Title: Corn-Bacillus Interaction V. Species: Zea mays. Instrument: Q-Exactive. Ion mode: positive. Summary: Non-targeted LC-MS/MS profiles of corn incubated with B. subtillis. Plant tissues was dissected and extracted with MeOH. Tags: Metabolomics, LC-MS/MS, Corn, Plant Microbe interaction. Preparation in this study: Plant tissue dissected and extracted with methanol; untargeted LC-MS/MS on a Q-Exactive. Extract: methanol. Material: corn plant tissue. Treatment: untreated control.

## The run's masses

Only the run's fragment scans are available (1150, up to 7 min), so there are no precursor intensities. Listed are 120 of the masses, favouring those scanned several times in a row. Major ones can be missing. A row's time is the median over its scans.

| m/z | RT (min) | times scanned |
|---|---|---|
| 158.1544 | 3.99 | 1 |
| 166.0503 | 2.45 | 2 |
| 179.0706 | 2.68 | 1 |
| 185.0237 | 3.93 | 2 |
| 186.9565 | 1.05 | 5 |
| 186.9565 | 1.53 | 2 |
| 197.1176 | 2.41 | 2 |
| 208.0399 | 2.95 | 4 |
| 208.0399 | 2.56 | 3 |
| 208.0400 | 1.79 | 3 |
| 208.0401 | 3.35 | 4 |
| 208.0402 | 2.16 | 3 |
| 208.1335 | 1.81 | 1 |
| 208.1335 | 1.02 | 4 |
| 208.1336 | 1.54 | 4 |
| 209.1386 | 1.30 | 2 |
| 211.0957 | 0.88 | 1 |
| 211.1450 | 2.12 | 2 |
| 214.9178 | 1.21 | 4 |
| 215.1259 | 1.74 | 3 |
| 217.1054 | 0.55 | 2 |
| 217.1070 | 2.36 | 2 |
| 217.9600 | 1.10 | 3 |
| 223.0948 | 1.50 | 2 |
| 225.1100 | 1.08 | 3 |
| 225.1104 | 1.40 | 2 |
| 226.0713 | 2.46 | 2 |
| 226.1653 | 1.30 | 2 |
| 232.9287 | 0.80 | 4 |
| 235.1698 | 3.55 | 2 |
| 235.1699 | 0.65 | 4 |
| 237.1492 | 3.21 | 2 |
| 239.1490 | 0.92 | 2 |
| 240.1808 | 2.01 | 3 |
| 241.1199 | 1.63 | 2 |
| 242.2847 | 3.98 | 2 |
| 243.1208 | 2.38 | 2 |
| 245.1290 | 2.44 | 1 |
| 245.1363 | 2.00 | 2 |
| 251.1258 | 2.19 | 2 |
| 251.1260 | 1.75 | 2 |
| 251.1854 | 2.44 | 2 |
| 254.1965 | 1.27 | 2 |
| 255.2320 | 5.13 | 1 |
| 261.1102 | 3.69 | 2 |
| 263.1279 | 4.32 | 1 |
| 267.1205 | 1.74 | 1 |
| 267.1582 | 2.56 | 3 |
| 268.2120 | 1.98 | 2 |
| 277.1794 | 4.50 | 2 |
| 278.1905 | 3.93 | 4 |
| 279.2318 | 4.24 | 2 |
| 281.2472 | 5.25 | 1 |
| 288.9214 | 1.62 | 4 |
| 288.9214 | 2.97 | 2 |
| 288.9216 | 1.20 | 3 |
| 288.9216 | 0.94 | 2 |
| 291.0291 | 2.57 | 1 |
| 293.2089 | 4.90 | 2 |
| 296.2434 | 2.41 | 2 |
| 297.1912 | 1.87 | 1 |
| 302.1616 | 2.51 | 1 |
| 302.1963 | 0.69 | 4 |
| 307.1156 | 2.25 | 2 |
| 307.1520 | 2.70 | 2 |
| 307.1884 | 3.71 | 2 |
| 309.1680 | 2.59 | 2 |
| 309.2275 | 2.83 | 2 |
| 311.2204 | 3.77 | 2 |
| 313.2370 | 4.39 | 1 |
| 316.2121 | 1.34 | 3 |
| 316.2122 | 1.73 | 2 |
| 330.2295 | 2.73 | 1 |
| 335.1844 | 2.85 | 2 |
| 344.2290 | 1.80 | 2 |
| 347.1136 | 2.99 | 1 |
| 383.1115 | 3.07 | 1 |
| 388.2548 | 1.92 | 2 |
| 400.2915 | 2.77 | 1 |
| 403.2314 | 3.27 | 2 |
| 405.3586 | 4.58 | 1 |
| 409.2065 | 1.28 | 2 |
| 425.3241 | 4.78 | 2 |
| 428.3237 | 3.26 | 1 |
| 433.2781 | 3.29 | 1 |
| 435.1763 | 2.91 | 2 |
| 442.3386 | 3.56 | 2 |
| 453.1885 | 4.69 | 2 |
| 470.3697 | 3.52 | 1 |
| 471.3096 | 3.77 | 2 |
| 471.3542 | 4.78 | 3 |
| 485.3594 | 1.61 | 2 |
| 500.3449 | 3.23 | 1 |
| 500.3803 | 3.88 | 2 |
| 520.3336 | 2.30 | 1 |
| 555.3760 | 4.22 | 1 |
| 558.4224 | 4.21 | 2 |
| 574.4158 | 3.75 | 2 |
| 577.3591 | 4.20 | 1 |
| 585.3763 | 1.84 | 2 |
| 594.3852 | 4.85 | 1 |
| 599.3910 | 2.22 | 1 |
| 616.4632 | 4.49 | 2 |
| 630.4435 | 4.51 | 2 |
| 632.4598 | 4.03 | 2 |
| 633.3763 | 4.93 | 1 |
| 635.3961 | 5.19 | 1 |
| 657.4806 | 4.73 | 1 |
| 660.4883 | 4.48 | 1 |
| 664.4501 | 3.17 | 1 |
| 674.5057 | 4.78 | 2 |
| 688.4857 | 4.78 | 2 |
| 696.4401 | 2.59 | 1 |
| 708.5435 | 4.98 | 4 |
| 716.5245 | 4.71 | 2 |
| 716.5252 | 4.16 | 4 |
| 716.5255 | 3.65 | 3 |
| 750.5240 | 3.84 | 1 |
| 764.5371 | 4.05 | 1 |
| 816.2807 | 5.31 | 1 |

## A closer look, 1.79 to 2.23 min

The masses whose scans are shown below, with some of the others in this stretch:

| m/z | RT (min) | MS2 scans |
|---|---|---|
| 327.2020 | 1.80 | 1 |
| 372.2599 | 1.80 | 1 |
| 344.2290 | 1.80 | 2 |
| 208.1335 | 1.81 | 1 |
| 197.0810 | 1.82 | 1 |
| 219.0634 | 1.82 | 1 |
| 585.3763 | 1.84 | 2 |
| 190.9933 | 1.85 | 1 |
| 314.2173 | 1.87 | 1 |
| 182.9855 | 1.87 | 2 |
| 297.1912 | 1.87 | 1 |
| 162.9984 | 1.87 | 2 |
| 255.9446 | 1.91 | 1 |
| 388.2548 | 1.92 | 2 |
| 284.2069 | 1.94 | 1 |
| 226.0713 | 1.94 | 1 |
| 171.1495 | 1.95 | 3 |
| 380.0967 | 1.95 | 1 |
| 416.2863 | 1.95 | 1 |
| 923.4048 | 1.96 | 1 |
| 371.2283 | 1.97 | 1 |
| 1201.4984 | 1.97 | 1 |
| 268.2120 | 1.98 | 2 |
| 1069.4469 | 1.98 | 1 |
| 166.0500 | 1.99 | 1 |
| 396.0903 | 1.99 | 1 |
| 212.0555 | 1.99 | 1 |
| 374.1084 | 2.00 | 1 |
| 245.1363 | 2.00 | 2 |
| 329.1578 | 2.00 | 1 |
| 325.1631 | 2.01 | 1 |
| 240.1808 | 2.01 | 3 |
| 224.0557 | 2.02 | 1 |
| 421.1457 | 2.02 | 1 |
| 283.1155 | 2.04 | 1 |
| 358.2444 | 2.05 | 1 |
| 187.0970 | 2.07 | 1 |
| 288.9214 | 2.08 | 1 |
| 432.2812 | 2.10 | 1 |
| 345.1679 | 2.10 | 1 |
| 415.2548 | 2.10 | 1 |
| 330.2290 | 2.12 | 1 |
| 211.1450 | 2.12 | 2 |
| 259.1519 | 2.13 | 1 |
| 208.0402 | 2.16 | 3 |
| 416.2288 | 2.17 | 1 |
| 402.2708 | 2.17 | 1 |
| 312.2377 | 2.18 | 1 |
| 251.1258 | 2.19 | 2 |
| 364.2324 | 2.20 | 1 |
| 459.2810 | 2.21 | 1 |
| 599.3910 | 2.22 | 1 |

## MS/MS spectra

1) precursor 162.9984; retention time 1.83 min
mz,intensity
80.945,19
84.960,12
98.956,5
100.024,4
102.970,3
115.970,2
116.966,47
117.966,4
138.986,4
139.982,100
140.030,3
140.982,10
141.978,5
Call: Likely inorganic or metal-containing ion. (p = 0.80)

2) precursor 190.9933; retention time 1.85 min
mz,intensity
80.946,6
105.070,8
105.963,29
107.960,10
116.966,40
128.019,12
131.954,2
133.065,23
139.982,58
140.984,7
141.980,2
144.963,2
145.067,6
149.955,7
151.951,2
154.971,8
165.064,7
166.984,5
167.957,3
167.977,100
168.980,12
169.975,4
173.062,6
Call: Likely inorganic or metal-containing ion. (p = 0.80)

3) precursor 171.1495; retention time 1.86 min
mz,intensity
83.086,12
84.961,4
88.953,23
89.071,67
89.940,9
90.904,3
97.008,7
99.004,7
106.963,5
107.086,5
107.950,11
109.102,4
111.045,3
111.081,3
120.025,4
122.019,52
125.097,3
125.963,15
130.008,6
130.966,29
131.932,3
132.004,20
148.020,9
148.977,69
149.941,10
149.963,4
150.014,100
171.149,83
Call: Tentative composition C9H19N2O+. This spectrum alone may not be enough to confirm it. Some main peaks are unassigned, so the spectrum may be mixed.

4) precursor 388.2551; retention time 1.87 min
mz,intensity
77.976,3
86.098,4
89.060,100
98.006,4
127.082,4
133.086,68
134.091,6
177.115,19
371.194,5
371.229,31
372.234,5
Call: Mass differences fit NH3 to 371.229. Fragments: 371.229 C16H35O9+, 133.086 C6H13O3+, 89.060 C4H9O2+. [M+NH4]+ of C16H34O9, probably Octaethylene glycol, OCCOCCOCCOCCOCCOCCOCCOCCO. (p = 0.90). Likely class: Organooxygen compounds.
Structure candidates for C16H34O9 [M+NH4]+, most likely first: Octaethylene glycol, OCCOCCOCCOCCOCCOCCOCCOCCO 0.90; other 0.10

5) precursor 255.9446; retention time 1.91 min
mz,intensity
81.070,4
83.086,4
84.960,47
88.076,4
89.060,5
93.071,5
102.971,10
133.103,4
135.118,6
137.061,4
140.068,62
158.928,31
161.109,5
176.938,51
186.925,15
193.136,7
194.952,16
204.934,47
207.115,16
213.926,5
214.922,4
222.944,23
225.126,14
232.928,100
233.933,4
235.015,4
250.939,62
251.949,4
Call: Likely inorganic or metal-containing ion. (p = 0.80)

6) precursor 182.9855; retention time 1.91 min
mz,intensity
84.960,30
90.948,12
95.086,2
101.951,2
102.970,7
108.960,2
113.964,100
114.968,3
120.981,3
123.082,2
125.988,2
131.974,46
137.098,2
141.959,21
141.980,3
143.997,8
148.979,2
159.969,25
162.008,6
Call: Likely inorganic or metal-containing ion. (p = 0.80)

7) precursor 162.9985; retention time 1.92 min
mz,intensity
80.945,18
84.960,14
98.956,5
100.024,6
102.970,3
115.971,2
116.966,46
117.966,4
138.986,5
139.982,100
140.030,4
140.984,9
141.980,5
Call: Likely inorganic or metal-containing ion. (p = 0.80)

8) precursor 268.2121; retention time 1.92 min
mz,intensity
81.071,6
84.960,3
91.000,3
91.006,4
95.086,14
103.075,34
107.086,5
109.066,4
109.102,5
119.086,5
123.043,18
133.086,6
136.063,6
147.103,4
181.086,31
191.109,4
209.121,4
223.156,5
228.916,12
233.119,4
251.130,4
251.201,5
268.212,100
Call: Peaks explained: 133.086 C6H13O3+, 103.075 C5H11O2+, 95.086 C7H11+, 81.071 C6H9+. Tentative composition C12H30NO5+.

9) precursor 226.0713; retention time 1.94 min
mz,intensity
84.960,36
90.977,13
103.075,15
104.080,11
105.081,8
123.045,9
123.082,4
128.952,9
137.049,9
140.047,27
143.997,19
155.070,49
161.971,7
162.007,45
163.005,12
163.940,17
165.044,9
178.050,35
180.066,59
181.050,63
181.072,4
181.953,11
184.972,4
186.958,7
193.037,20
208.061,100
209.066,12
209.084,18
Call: Assigned ions: 208.061 C10H10NO4+, 181.050 C9H9O4+, 180.066 C9H10NO3+, 155.070 C8H11O3+. Ion C10H12NO5+, likely [M+H]+ of C10H11NO5; structure open. (p = 0.93)

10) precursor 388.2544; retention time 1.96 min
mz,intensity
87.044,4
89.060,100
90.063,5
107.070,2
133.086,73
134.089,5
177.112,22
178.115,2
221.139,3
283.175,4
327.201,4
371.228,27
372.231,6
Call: Peaks explained: 133.086 C6H13O3+, 89.060 C4H9O2+. Best structure, with high confidence: Octaethylene glycol, OCCOCCOCCOCCOCCOCCOCCOCCO (C16H34O9, [M+NH4]+). (p = 0.90). Likely class: Organooxygen compounds.
Structure candidates for C16H34O9 [M+NH4]+, most likely first: Octaethylene glycol, OCCOCCOCCOCCOCCOCCOCCOCCO 0.90; other 0.10

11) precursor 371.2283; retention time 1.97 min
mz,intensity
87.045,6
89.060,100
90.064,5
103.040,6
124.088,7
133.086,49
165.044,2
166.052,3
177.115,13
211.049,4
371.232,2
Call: Appears at about the same time as scan 4, and together they fit one molecule, C16H34O9, as [M+NH4]+ there and [M+H]+ here. Fragments: 133.086 C6H13O3+, 89.060 C4H9O2+, 87.045 C4H7O2+. Best structure, with high confidence: Octaethylene glycol, OCCOCCOCCOCCOCCOCCOCCOCCO (C16H34O9, [M+H]+). (p = 0.90).
Structure candidates for C16H34O9 [M+H]+, most likely first: Octaethylene glycol, OCCOCCOCCOCCOCCOCCOCCOCCO 0.90; other 0.10

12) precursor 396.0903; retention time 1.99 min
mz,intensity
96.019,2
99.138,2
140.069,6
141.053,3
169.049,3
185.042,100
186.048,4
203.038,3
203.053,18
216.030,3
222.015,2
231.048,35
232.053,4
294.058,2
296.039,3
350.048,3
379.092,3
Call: Assigned product ions: 231.048 C7H12NaO7+, 203.053 C6H12NaO6+, 185.042 C6H10NaO5+, 140.069 C5H11NNaO2+. Likely DIMBOA + O-Hex, COc1ccc2c(c1)OC(OC1OC(CO)C(O)C(O)C1O)C(=O)N2O or a close isomer (C15H19NO10, [M+Na]+). (p = 0.84)

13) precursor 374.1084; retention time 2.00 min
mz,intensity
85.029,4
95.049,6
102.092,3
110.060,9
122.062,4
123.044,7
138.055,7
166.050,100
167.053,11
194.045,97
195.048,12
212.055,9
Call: Appears at about the same time as scan 12, and the two masses fit one molecule, C15H19NO10, as [M+Na]+ there and [M+H]+ here. Neutral losses: C6H10O5 (an anhydrohexose) to 212.055, C6H12O6 (a hexose) to 194.045. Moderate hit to DIMBOA + O-Hex, COc1ccc2c(c1)OC(OC1OC(CO)C(O)C(O)C1O)C(=O)N2O; C15H19NO10 as [M+H]+. The formula is firmer than the structure.

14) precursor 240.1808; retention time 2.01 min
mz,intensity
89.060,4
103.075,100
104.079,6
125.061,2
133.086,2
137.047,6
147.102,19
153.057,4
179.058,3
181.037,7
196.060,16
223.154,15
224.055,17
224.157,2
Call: Fragment formulas: 223.154 C10H23O5+, 147.102 C7H15O3+, 103.075 C5H11O2+. Best structure, with high confidence: Tetraglyme, COCCOCCOCCOCCOC (C10H22O5, [M+NH4]+). (p = 0.98). Likely class: Organooxygen compounds.
Structure candidates for C10H22O5 [M+NH4]+, most likely first: Tetraglyme, COCCOCCOCCOCCOC 0.98; other 0.02

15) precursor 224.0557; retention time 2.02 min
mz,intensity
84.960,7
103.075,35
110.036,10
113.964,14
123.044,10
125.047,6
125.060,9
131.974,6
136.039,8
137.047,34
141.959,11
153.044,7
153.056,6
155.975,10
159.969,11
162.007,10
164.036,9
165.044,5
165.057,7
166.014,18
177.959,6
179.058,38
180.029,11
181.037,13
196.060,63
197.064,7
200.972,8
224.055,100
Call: Fragments: 196.060 C9H10NO4+, 180.029 C8H6NO4+, 166.014 C7H4NO4+, 136.039 C7H6NO2+, 125.060 C7H9O2+, 123.044 C7H7O2+. Composition C10H10NO5+; not identified further. Possibly formed in the source. (p = 1.00)

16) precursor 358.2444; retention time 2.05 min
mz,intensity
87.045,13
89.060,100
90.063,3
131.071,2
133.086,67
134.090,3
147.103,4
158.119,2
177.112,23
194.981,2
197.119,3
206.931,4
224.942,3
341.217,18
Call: Ion C15H36NO8+, likely [M+NH4]+ of C15H32O8; structure open. (p = 0.99) Likely class: Organooxygen compounds.

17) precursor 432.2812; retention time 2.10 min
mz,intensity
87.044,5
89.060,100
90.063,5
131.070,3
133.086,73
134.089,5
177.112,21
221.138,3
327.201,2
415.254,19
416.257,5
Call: Mass differences fit NH3 to 415.254. Assigned ions: 415.254 C18H39O10+, 177.112 C8H17O4+, 133.086 C6H13O3+, 89.060 C4H9O2+, 87.044 C4H7O2+. [M+NH4]+ of C18H38O10, probably Nonaethylene glycol, OCCOCCOCCOCCOCCOCCOCCOCCOCCO. (p = 0.88). Likely class: Organooxygen compounds.
Structure candidates for C18H38O10 [M+NH4]+, most likely first: Nonaethylene glycol, OCCOCCOCCOCCOCCOCCOCCOCCOCCO 0.88; other 0.12

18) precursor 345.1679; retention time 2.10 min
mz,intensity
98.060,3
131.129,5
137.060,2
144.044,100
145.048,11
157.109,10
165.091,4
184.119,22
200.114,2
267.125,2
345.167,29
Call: Fragment formulas: 267.125 C15H15N4O+, 200.114 C7H14N5O2+, 184.119 C7H14N5O+, 157.109 C6H13N4O+, 144.044 C9H6NO+, 131.129 C5H15N4+. Level 3: related to the [M+H]+ ion of N-[4-[[2-(hydroxyamino)-2-iminoethanimidoyl]amino]butyl]-2-(1-hydroxyindol-3-yl)-2-oxoacetamide, N=C(NCCCCNC(=O)C(=O)c1cn(O)c2ccccc12)C(N)=NO, with -O (-15.9949 Da). So [M+H]+ of C16H20N6O3. The link is tentative.

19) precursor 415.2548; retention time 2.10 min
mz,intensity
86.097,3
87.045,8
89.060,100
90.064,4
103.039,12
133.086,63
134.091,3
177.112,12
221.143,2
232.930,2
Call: Appears at about the same time as scan 17, and the two masses fit one molecule, C18H38O10, as [M+NH4]+ there and [M+H]+ here. Assigned product ions: 177.112 C8H17O4+, 133.086 C6H13O3+, 89.060 C4H9O2+, 87.045 C4H7O2+. Formula C18H38O10, ion [M+H]+. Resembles Nonaethylene glycol (OCCOCCOCCOCCOCCOCCOCCOCCOCCO) but not peak for peak; possibly an isomer. Compound class: Organic oxygen compounds > Organooxygen compounds.

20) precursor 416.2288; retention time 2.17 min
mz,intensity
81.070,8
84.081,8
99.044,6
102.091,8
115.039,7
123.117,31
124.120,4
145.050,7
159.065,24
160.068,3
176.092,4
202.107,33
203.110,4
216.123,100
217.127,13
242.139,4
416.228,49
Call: Ion C20H34NO8+, likely [M+H]+ of C20H33NO8; structure open. (p = 0.98).
Structure candidates for C20H33NO8 [M+H]+, most likely first: COC(=O)CCC(=O)OCCN1C(C)(C)CC(OC(=O)CCC(=O)O)CC1(C)C (in silico) 0.17; other 0.83

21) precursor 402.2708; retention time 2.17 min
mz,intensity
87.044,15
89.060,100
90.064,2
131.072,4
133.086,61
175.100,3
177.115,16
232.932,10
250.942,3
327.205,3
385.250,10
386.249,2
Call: Peaks explained: 133.086 C6H13O3+, 89.060 C4H9O2+, 87.044 C4H7O2+. Ion C17H40NO9+, likely [M+NH4]+ of C17H36O9; structure open. (p = 0.97). Likely class: Organooxygen compounds.
Structure candidates for C17H36O9 [M+NH4]+, most likely first: COCCOCCOCCOCCOCCOCCOCCOCCO 0.23; OCCOCCOCCOCCCOCCOCCOCCOCCO (in silico) 0.06; OCCOCCOCCCOCCOCCOCCOCCOCCO (in silico) 0.03; other 0.68

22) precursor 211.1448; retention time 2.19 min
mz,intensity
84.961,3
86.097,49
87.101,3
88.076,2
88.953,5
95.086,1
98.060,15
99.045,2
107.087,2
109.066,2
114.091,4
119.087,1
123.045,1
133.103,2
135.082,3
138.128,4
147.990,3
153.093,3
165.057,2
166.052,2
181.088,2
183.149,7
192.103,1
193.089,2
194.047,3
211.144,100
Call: Fragments: 183.149 C10H19N2O+, 138.128 C9H16N+, 114.091 C6H12NO+, 98.060 C5H8NO+, 88.076 C4H10NO+, 86.097 C5H12N+. Ion C11H19N2O2+, likely [M+H]+ of C11H18N2O2; structure open. (p = 0.96).
Structure candidates for C11H18N2O2 [M+H]+, most likely first: Cyclo(proline-leucine), CC(C)CC1NC(=O)C2CCCN2C1=O 0.12; other 0.88

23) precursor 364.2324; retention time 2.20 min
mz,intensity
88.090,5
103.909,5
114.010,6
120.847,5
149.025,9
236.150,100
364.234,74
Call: Ranked ion formulas (unconfirmed): C17H34NO7+ 0.11.

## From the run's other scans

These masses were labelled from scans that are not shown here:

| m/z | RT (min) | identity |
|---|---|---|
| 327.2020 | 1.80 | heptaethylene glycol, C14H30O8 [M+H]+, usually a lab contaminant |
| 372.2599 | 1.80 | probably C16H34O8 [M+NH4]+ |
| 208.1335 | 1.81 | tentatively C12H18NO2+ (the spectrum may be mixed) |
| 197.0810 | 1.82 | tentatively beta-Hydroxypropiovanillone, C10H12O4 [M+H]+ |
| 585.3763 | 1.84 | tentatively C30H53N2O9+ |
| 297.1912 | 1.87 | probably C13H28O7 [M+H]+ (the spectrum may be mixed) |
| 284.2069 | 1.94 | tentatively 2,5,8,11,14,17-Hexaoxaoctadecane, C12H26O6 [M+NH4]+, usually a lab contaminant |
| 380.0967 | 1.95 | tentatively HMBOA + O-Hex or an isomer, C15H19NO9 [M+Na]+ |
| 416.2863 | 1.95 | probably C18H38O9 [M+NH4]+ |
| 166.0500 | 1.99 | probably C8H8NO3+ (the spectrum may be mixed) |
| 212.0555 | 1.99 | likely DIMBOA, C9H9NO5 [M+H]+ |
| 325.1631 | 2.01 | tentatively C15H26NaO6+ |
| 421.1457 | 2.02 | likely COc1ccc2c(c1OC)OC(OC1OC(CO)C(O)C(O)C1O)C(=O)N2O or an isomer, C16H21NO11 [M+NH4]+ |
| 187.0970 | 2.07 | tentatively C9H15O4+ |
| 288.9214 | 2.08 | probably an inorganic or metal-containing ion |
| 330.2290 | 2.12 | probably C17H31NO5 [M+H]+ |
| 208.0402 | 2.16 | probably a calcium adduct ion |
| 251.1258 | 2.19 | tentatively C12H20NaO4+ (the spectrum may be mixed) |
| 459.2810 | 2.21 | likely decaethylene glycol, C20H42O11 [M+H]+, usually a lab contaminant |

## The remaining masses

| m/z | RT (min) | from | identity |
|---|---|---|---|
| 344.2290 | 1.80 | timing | probably [M+NH4]+ of the molecule that gives 327.2020 (heptaethylene glycol), usually a lab contaminant |
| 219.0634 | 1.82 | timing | probably [M+Na]+ of the molecule that gives 197.0810 (tentatively beta-Hydroxypropiovanillone) |
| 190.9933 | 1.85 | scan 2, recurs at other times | probably an inorganic or metal-containing ion (perhaps background, or a peak's tail) |
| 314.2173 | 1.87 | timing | probably [M+NH4]+ of the molecule that gives 297.1912 (C13H28O7) |
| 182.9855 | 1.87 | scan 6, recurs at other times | probably an inorganic or metal-containing ion (perhaps background, or a peak's tail) |
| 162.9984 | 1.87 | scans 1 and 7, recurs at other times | probably an inorganic or metal-containing ion (perhaps background, or a peak's tail) |
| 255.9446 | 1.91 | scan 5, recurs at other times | probably an inorganic or metal-containing ion (perhaps background, or a peak's tail) |
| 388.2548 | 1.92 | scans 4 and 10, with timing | probably [M+NH4]+ of the molecule that gives 371.2283 (Octaethylene glycol), usually a lab contaminant |
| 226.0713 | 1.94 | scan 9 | probably C10H11NO5 [M+H]+ |
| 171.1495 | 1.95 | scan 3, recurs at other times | tentatively C9H19N2O+ (the spectrum may be mixed) (perhaps background, or a peak's tail) |
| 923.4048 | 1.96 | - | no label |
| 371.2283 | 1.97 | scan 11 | Octaethylene glycol, C16H34O9 [M+H]+, usually a lab contaminant |
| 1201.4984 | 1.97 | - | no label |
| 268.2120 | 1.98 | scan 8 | tentatively C12H30NO5+ |
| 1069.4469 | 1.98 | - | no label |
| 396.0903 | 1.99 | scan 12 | likely DIMBOA + O-Hex or an isomer, C15H19NO10 [M+Na]+ |
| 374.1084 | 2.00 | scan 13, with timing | probably [M+H]+ of the molecule that gives 396.0903 (likely DIMBOA + O-Hex or an isomer) |
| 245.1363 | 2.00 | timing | probably [M+Na]+ of the molecule that gives 240.1808 (Tetraglyme), usually a lab contaminant |
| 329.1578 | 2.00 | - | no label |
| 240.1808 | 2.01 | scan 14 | Tetraglyme, C10H22O5 [M+NH4]+, usually a lab contaminant |
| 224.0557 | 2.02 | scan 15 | C10H10NO5+ |
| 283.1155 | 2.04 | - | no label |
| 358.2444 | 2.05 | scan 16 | probably C15H32O8 [M+NH4]+, in a PEG-type series, so probably a contaminant |
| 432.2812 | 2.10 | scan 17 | likely Nonaethylene glycol, C18H38O10 [M+NH4]+, usually a lab contaminant |
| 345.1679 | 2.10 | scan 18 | probably C16H20N6O3 [M+H]+ |
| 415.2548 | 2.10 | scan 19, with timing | probably [M+H]+ of the molecule that gives 432.2812 (likely Nonaethylene glycol), usually a lab contaminant |
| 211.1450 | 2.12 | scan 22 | probably C11H18N2O2 [M+H]+ |
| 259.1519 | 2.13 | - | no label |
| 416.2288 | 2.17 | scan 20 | probably C20H33NO8 [M+H]+ |
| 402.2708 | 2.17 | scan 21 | probably C17H36O9 [M+NH4]+, in a PEG-type series, so probably a contaminant |
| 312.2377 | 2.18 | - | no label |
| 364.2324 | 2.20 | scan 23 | no label |
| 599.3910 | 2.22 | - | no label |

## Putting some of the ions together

- At 1.80 min, 2 masses probably come from one molecule, heptaethylene glycol (C14H30O8), usually a lab contaminant: 327.2020 [M+H]+ and 344.2290 [M+NH4]+.
- At 1.82 min, 2 masses probably come from one molecule, tentatively beta-Hydroxypropiovanillone (C10H12O4): 197.0810 [M+H]+ and 219.0634 [M+Na]+.
- At 1.87 min, 2 masses probably come from one molecule, C13H28O7: 297.1912 [M+H]+ and 314.2173 [M+NH4]+.
- At 1.97 min, 2 masses probably come from one molecule, Octaethylene glycol (C16H34O9), usually a lab contaminant: 371.2283 [M+H]+ and 388.2548 [M+NH4]+.
- At 1.99 min, 2 masses probably come from one molecule, likely DIMBOA + O-Hex or an isomer (C15H19NO10): 396.0903 [M+Na]+ and 374.1084 [M+H]+.
- At 2.01 min, 2 masses probably come from one molecule, Tetraglyme (C10H22O5), usually a lab contaminant: 240.1808 [M+NH4]+ and 245.1363 [M+Na]+.
- At 2.10 min, 2 masses probably come from one molecule, likely Nonaethylene glycol (C18H38O10), usually a lab contaminant: 432.2812 [M+NH4]+ and 415.2548 [M+H]+.